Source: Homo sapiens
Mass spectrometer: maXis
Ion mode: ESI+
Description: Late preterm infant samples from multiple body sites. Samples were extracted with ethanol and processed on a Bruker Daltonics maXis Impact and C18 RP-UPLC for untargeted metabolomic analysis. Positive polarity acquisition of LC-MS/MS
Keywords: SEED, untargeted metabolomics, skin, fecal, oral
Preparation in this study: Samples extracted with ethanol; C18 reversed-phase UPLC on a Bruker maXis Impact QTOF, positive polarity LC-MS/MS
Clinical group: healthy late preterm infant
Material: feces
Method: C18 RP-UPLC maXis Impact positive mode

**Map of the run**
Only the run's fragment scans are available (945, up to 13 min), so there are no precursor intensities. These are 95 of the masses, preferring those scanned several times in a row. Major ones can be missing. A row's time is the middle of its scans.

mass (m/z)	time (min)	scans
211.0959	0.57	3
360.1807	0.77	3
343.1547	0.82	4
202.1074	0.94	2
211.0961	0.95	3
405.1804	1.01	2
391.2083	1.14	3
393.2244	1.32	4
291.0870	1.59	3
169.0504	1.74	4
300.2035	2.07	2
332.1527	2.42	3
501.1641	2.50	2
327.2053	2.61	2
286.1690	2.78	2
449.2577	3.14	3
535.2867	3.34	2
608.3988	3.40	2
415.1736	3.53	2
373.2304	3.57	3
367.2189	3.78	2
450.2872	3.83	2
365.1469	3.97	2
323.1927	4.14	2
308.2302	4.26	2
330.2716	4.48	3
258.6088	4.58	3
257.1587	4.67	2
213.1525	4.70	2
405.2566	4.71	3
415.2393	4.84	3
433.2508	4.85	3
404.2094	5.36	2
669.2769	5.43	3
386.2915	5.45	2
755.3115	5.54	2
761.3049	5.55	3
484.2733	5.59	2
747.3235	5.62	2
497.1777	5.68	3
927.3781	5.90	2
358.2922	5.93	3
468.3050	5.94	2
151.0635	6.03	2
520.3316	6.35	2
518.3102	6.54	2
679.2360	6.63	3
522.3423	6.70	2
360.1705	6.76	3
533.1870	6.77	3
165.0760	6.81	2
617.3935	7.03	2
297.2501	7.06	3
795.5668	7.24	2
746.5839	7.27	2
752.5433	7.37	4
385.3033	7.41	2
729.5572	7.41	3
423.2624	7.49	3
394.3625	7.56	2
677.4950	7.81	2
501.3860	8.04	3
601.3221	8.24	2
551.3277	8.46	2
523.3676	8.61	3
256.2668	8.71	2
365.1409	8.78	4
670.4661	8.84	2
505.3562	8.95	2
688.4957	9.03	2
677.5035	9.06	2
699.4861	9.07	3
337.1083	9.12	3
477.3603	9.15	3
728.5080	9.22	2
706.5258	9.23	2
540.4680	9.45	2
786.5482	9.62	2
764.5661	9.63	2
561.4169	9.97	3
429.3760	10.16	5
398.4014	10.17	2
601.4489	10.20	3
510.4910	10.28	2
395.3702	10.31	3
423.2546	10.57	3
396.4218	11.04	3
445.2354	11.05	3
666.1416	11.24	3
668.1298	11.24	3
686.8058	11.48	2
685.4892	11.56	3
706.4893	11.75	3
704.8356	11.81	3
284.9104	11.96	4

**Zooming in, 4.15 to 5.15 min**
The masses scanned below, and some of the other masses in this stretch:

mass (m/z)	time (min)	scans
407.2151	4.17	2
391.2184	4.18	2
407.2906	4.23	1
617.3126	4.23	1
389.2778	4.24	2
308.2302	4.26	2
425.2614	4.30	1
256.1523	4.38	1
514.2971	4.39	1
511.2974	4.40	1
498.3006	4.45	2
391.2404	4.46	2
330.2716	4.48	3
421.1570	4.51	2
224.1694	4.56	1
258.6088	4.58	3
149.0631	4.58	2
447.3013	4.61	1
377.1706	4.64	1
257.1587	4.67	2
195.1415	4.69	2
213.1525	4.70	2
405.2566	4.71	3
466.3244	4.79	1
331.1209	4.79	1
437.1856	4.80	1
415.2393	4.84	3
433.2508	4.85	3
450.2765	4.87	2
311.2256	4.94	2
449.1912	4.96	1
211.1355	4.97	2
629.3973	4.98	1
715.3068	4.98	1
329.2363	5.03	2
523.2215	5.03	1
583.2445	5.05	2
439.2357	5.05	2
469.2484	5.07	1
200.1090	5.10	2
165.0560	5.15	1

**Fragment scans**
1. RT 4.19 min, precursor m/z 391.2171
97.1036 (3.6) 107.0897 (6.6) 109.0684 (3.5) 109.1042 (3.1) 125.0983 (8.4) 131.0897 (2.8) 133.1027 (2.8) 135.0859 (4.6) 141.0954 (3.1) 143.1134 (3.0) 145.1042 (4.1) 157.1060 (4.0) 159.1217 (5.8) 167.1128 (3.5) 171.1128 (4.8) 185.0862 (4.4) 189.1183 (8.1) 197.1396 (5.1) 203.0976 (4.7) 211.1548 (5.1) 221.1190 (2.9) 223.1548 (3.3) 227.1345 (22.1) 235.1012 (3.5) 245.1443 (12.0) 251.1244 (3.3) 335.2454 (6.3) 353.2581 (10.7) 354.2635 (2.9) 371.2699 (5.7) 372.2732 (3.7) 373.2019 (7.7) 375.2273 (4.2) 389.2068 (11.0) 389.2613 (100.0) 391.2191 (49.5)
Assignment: Best ion formula, uncertain: C22H31O6+. A better scan would help confirm this. Some main peaks are unassigned, so the spectrum may be mixed.

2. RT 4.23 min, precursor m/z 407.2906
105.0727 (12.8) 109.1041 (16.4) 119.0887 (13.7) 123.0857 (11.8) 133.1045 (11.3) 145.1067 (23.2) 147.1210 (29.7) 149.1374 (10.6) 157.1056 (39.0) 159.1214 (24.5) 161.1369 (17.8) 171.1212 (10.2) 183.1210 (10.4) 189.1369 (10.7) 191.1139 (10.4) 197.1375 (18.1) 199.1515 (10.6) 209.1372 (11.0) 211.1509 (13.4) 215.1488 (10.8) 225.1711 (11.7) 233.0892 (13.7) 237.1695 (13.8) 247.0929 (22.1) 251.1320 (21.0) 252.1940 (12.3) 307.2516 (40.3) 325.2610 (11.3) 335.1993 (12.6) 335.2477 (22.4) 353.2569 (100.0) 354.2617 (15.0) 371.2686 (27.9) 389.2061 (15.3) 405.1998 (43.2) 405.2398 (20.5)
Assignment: Best ion formula, uncertain: C23H39N2O4+.

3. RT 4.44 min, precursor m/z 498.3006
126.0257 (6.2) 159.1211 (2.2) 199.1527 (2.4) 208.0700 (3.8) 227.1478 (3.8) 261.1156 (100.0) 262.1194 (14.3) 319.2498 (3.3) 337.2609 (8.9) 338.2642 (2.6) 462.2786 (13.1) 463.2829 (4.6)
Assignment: Best ion formula, uncertain: C27H45O6S+. The selected precursor is its M+1 isotope peak. Confidence 0.51.

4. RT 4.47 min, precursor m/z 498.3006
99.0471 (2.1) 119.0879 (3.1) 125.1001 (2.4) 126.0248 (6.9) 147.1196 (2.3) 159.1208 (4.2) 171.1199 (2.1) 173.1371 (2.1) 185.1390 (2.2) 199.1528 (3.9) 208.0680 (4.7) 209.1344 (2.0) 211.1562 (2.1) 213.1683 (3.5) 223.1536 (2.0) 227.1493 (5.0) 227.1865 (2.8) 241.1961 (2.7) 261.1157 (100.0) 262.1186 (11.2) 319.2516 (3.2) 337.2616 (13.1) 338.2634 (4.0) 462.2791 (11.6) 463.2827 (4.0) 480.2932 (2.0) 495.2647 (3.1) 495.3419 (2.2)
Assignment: Best ion formula, uncertain: C27H45O6S+. The selected precursor is its M+1 isotope peak. Confidence 0.75.

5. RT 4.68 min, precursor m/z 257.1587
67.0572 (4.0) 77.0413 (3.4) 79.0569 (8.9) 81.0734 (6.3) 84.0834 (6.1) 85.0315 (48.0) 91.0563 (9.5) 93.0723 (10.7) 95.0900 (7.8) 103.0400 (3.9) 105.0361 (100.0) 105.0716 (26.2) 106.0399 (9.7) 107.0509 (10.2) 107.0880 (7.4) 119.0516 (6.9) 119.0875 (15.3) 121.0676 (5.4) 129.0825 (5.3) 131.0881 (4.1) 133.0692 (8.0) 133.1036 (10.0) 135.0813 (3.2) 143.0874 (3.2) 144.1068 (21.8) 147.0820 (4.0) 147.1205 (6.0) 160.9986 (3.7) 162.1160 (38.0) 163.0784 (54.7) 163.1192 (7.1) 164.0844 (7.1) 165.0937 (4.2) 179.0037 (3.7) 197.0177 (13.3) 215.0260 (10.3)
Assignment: Best ion formula, uncertain: C13H22NO4+. The selected precursor is its M+1 isotope peak.

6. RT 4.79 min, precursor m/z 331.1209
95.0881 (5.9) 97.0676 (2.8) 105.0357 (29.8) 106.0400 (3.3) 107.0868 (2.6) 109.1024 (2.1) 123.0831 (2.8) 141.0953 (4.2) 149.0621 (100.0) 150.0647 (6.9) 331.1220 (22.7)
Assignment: Best ion formula, uncertain: C18H19O6+. A better scan would help confirm this. Confidence 0.71.
Peak formulas, by exact mass: 105.0357: C7H5O+; 149.0621: C9H9O2+; 331.1220: precursor

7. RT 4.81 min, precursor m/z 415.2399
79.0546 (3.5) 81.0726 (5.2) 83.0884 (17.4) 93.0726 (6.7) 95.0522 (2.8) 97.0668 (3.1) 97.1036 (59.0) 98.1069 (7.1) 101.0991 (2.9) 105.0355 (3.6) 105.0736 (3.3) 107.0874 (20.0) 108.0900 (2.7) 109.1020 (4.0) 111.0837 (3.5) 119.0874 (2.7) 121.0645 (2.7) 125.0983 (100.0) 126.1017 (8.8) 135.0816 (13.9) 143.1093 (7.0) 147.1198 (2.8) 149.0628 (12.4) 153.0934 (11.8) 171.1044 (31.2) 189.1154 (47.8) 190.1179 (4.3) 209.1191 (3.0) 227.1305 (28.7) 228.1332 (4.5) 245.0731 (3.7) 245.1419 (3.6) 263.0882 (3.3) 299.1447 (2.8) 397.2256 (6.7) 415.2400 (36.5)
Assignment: Best ion formula, uncertain: C21H35O8+. Confidence 0.67.
Peak formulas, by exact mass: 97.1036: C7H13+; 107.0874: C8H11+; 109.1020: C8H13+; 125.0983: C8H13O+; 135.0816: C9H11O+; 143.1093: C8H15O2+; 153.0934: C9H13O2+; 171.1044: C9H15O3+; 189.1154: C9H17O4+; 227.1305: C12H19O4+; 397.2256: C21H33O7+ loss of H2O

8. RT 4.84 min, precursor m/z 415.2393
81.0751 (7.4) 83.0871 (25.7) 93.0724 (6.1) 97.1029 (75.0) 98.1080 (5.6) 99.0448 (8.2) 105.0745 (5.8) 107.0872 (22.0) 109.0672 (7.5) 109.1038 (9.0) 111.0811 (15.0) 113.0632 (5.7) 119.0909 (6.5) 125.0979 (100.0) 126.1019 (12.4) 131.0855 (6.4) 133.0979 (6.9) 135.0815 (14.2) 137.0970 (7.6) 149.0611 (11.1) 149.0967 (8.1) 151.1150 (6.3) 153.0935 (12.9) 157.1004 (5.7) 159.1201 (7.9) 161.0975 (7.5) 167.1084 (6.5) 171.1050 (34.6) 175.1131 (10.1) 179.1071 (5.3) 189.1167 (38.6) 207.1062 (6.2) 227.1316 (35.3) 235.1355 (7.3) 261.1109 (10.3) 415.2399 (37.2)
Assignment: Best ion formula, uncertain: C21H35O8+. Confidence 0.67.
Peak formulas, by exact mass: 83.0871: C6H11+; 97.1029: C7H13+; 99.0448: C5H7O2+; 107.0872: C8H11+; 109.0672: C7H9O+; 111.0811: C7H11O+; 125.0979: C8H13O+; 131.0855: C10H11+; 135.0815: C9H11O+; 137.0970: C9H13O+; 149.0611: C9H9O2+; 149.0967: C10H13O+; 153.0935: C9H13O2+; 157.1004: C12H13+; 161.0975: C11H13O+; 167.1084: C10H15O2+; 175.1131: C12H15O+; 179.1071: C11H15O2+; 227.1316: C12H19O4+; 235.1355: C14H19O3+; 415.2399: precursor

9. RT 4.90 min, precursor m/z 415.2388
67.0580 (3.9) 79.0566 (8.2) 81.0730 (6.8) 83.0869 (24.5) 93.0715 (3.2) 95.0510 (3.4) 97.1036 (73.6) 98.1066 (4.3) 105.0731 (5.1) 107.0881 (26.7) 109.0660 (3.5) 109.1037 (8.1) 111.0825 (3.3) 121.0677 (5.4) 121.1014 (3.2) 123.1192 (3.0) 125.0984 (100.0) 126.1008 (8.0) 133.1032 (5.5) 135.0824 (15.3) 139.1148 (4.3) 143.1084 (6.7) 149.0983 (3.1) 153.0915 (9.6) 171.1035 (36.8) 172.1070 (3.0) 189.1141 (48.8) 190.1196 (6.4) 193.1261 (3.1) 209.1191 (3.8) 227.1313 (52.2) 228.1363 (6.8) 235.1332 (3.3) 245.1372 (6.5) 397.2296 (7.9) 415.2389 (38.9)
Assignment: Best ion formula, uncertain: C21H35O8+. Confidence 0.67.
Peak formulas, by exact mass: 79.0566: C6H7+; 83.0869: C6H11+; 97.1036: C7H13+; 125.0984: C8H13O+; 133.1032: C10H13+; 135.0824: C9H11O+; 143.1084: C8H15O2+; 153.0915: C9H13O2+; 171.1035: C9H15O3+; 189.1141: C9H17O4+; 227.1313: C12H19O4+; 245.1372: C12H21O5+; 415.2389: precursor

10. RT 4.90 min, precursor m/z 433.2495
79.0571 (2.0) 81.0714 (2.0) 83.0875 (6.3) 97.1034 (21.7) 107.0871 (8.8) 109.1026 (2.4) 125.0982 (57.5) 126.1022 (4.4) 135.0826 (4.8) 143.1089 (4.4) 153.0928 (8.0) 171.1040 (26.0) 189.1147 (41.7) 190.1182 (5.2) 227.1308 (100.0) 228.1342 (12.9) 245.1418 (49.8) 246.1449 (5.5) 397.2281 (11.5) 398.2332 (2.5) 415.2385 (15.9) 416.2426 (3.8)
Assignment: Best ion formula, uncertain: C21H37O9+.
Peak formulas, by exact mass: 83.0875: C6H11+; 97.1034: C7H13+; 107.0871: C8H11+; 125.0982: C8H13O+; 135.0826: C9H11O+; 143.1089: C8H15O2+; 153.0928: C9H13O2+; 171.1040: C9H15O3+; 189.1147: C9H17O4+; 227.1308: C12H19O4+; 245.1418: C12H21O5+; 397.2281: C21H33O7+ loss of 2 H2O; 415.2385: C21H35O8+ loss of H2O

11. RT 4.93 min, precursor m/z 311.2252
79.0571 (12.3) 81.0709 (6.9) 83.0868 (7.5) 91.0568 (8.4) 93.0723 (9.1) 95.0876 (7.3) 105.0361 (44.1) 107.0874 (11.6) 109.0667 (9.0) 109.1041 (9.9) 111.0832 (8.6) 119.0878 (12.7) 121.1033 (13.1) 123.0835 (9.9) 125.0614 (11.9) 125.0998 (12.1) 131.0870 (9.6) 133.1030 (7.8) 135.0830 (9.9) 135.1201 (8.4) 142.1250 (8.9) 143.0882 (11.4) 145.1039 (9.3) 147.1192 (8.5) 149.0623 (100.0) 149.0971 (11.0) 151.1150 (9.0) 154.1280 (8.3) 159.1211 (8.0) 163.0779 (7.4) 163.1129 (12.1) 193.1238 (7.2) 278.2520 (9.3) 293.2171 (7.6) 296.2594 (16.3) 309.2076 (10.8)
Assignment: Best ion formula, uncertain: C18H31O4+. A better scan would help confirm this. Confidence 0.87.
Peak formulas, by exact mass: 81.0709: C6H9+; 83.0868: C6H11+; 95.0876: C7H11+; 107.0874: C8H11+; 109.0667: C7H9O+; 119.0878: C9H11+; 121.1033: C9H13+; 125.0614: C7H9O2+; 131.0870: C10H11+; 133.1030: C10H13+; 135.0830: C9H11O+; 143.0882: C11H11+; 145.1039: C11H13+; 147.1192: C11H15+; 149.0623: C9H9O2+; 149.0971: C10H13O+; 163.0779: C10H11O2+; 163.1129: C11H15O+; 193.1238: C12H17O2+

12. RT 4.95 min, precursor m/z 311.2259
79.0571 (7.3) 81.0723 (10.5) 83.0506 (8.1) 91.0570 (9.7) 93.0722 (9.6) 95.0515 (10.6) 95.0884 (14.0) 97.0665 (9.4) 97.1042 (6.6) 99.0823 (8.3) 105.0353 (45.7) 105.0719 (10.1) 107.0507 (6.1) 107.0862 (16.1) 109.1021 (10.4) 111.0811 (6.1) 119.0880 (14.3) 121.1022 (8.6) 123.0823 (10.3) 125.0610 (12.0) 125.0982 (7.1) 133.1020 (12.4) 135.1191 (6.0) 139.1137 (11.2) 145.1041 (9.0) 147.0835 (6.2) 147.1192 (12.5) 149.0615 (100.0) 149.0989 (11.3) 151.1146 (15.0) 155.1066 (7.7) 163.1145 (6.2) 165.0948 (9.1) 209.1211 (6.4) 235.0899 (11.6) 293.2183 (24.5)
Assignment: Best ion formula, uncertain: C18H31O4+. A better scan would help confirm this. Confidence 0.80.
Peak formulas, by exact mass: 83.0506: C5H7O+; 93.0722: C7H9+; 95.0515: C6H7O+; 97.0665: C6H9O+; 99.0823: C6H11O+; 105.0353: C7H5O+; 105.0719: C8H9+; 107.0507: C7H7O+; 107.0862: C8H11+; 109.1021: C8H13+; 111.0811: C7H11O+; 119.0880: C9H11+; 121.1022: C9H13+; 123.0823: C8H11O+; 125.0610: C7H9O2+; 125.0982: C8H13O+; 133.1020: C10H13+; 135.1191: C10H15+; 139.1137: C9H15O+; 147.1192: C11H15+; 149.0615: C9H9O2+; 155.1066: C9H15O2+; 163.1145: C11H15O+

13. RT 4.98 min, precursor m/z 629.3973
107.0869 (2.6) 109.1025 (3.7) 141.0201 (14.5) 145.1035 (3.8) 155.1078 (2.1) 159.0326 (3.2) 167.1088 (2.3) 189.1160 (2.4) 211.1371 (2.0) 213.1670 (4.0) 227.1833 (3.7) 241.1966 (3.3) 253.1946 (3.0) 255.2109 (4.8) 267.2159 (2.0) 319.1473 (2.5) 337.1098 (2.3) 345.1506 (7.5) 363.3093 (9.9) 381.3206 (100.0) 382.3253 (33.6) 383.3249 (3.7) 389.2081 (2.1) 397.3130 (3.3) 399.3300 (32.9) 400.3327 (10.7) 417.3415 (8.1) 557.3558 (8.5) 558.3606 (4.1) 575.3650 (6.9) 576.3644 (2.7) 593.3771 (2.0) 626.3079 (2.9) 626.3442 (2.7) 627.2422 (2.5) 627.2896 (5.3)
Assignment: Likely formula C33H56O11 ([M+H]+, ion C33H57O11+).

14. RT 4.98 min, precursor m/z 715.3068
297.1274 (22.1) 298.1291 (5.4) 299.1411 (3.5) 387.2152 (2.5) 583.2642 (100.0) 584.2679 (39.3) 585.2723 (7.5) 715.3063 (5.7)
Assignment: Likely formula C38H42N4O10 ([M+H]+, ion C38H43N4O10+). Confidence 0.90.

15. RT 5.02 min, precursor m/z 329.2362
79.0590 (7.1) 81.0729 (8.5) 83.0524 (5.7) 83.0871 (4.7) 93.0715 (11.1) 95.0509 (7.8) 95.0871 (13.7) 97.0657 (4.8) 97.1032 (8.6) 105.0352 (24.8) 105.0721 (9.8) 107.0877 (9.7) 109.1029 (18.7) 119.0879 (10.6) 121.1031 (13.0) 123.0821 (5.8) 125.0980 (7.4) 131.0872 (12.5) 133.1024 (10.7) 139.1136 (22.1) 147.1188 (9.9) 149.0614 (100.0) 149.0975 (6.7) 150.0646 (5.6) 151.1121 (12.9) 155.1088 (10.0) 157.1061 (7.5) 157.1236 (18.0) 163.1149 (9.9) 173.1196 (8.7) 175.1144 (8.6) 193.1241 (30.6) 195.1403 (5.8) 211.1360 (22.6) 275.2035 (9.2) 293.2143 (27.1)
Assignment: Tentatively the lipid FA 18:2;O3 (C18H32O5, [M+H]+). Confidence 0.58.
Peak formulas, by exact mass: 83.0871: C6H11+; 93.0715: C7H9+; 95.0509: C6H7O+; 95.0871: C7H11+; 97.0657: C6H9O+; 97.1032: C7H13+; 105.0352: C7H5O+; 105.0721: C8H9+; 107.0877: C8H11+; 109.1029: C8H13+; 119.0879: C9H11+; 121.1031: C9H13+; 123.0821: C8H11O+; 125.0980: C8H13O+; 131.0872: C10H11+; 133.1024: C10H13+; 139.1136: C9H15O+; 147.1188: C11H15+; 149.0614: C9H9O2+; 149.0975: C10H13O+; 151.1121: C10H15O+; 155.1088: C9H15O2+; 157.1236: C9H17O2+; 173.1196: C9H17O3+; 175.1144: C12H15O+; 195.1403: C12H19O2+; 211.1360: C12H19O3+; 275.2035: C18H27O2+ loss of 3 H2O; 293.2143: C18H29O3+ loss of 2 H2O

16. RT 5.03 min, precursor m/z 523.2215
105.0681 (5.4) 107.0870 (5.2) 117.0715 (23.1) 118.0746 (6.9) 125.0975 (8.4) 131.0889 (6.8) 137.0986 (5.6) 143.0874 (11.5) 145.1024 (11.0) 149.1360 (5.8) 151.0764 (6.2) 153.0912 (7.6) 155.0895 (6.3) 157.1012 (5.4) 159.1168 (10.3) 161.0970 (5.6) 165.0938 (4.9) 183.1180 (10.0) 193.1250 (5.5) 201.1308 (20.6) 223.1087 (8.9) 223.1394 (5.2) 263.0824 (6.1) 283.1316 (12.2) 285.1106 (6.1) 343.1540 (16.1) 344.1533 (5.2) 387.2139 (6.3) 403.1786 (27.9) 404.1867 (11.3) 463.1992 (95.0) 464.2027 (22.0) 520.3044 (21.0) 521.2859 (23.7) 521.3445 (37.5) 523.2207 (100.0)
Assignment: Best ion formula, uncertain: C24H36NaO11+. A better scan would help confirm this. Confidence 0.73.
Peak formulas, by exact mass: 107.0870: C8H11+; 117.0715: C9H9+; 125.0975: C8H13O+; 137.0986: C9H13O+; 143.0874: C11H11+; 145.1024: C11H13+; 151.0764: C9H11O2+; 161.0970: C11H13O+; 165.0938: C10H13O2+; 183.1180: C14H15+; 193.1250: C12H17O2+; 201.1308: C14H17O+; 223.1087: C14H16NaO+; 343.1540: C18H24NaO5+; 387.2139: C21H32NaO5+; 523.2207: precursor

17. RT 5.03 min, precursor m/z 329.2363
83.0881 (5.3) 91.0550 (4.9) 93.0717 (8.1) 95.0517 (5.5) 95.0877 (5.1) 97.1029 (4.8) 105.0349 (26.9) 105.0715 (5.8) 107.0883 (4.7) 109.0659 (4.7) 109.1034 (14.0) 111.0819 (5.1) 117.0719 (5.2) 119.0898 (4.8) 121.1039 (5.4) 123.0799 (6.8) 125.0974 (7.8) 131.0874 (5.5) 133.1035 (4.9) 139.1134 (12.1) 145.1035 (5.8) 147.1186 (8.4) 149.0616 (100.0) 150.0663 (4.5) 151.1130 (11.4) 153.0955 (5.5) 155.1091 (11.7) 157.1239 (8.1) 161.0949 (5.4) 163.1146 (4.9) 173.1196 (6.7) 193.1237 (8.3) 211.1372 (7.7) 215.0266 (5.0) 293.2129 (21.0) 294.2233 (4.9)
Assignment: Tentatively the lipid FA 18:2;O3 (C18H32O5, [M+H]+). Confidence 0.57.
Peak formulas, by exact mass: 91.0550: C7H7+; 93.0717: C7H9+; 95.0877: C7H11+; 97.1029: C7H13+; 105.0349: C7H5O+; 105.0715: C8H9+; 109.0659: C7H9O+; 109.1034: C8H13+; 111.0819: C7H11O+; 117.0719: C9H9+; 123.0799: C8H11O+; 125.0974: C8H13O+; 131.0874: C10H11+; 133.1035: C10H13+; 139.1134: C9H15O+; 145.1035: C11H13+; 147.1186: C11H15+; 149.0616: C9H9O2+; 151.1130: C10H15O+; 155.1091: C9H15O2+; 157.1239: C9H17O2+; 163.1146: C11H15O+; 173.1196: C9H17O3+; 293.2129: C18H29O3+ loss of 2 H2O

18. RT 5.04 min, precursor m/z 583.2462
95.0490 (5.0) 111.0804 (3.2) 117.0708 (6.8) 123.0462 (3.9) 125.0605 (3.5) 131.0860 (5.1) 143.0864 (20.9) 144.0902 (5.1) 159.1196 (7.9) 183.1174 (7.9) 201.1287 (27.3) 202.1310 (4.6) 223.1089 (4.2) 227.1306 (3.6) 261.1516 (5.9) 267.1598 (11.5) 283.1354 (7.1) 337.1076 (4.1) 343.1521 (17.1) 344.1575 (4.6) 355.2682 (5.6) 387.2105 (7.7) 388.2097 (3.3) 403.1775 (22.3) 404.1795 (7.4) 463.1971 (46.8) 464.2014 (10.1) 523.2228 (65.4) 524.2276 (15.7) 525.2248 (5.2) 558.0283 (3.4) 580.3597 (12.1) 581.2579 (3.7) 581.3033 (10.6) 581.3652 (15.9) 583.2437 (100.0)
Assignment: Best ion formula, uncertain: C26H40NaO13+. Confidence 0.58.
Peak formulas, by exact mass: 117.0708: C9H9+; 123.0462: C7H7O2+; 125.0605: C7H9O2+; 131.0860: C10H11+; 143.0864: C11H11+; 159.1196: C12H15+; 201.1287: C14H17O+; 223.1089: C14H16NaO+; 227.1306: C12H19O4+; 261.1516: C16H21O3+; 343.1521: C18H24NaO5+; 403.1775: C20H28NaO7+; 583.2437: precursor

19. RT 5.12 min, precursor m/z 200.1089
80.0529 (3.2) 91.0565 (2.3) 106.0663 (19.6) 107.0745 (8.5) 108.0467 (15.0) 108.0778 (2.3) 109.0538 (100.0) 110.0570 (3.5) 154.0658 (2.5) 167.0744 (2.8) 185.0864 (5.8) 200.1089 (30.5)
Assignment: Tentatively 3-(4-methylanilino)phenol, Cc1ccc(Nc2cccc(O)c2)cc1 or a related isomer (C13H13NO, [M+H]+). Confidence 0.51.
Peak formulas, by exact mass: 106.0663: C7H8N+ loss of C6H6O; 108.0467: C6H6NO+ loss of C7H8; 200.1089: precursor

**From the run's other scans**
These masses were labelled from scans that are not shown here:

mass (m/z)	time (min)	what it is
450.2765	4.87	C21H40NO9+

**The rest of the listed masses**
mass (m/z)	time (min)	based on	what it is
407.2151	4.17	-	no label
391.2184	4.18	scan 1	tentatively C22H31O6+ (the spectrum may be mixed)
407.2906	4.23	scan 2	tentatively C23H39N2O4+
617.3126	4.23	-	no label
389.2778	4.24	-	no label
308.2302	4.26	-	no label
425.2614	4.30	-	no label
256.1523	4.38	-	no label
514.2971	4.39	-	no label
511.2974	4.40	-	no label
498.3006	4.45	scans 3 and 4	perhaps an isotope peak of C27H45O6S+
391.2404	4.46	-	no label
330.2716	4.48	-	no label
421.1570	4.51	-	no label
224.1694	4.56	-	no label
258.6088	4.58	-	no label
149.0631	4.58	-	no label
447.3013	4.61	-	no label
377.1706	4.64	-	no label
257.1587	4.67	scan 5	perhaps an isotope peak of C13H22NO4+
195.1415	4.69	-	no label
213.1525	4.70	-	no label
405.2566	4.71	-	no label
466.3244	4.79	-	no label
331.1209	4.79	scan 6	tentatively C18H19O6+
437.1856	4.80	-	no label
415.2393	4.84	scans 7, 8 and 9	tentatively C21H35O8+
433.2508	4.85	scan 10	tentatively C21H37O9+
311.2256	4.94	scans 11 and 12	tentatively C18H31O4+
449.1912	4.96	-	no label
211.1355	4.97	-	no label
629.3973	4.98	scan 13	probably C33H56O11 [M+H]+
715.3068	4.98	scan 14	probably C38H42N4O10 [M+H]+
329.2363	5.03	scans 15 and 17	tentatively FA 18:2;O3, C18H32O5 [M+H]+
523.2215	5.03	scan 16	tentatively C24H36NaO11+
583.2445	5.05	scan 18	tentatively C26H40NaO13+
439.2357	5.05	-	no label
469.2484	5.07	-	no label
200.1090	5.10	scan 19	tentatively 3-(4-methylanilino)phenol or an isomer, C13H13NO [M+H]+
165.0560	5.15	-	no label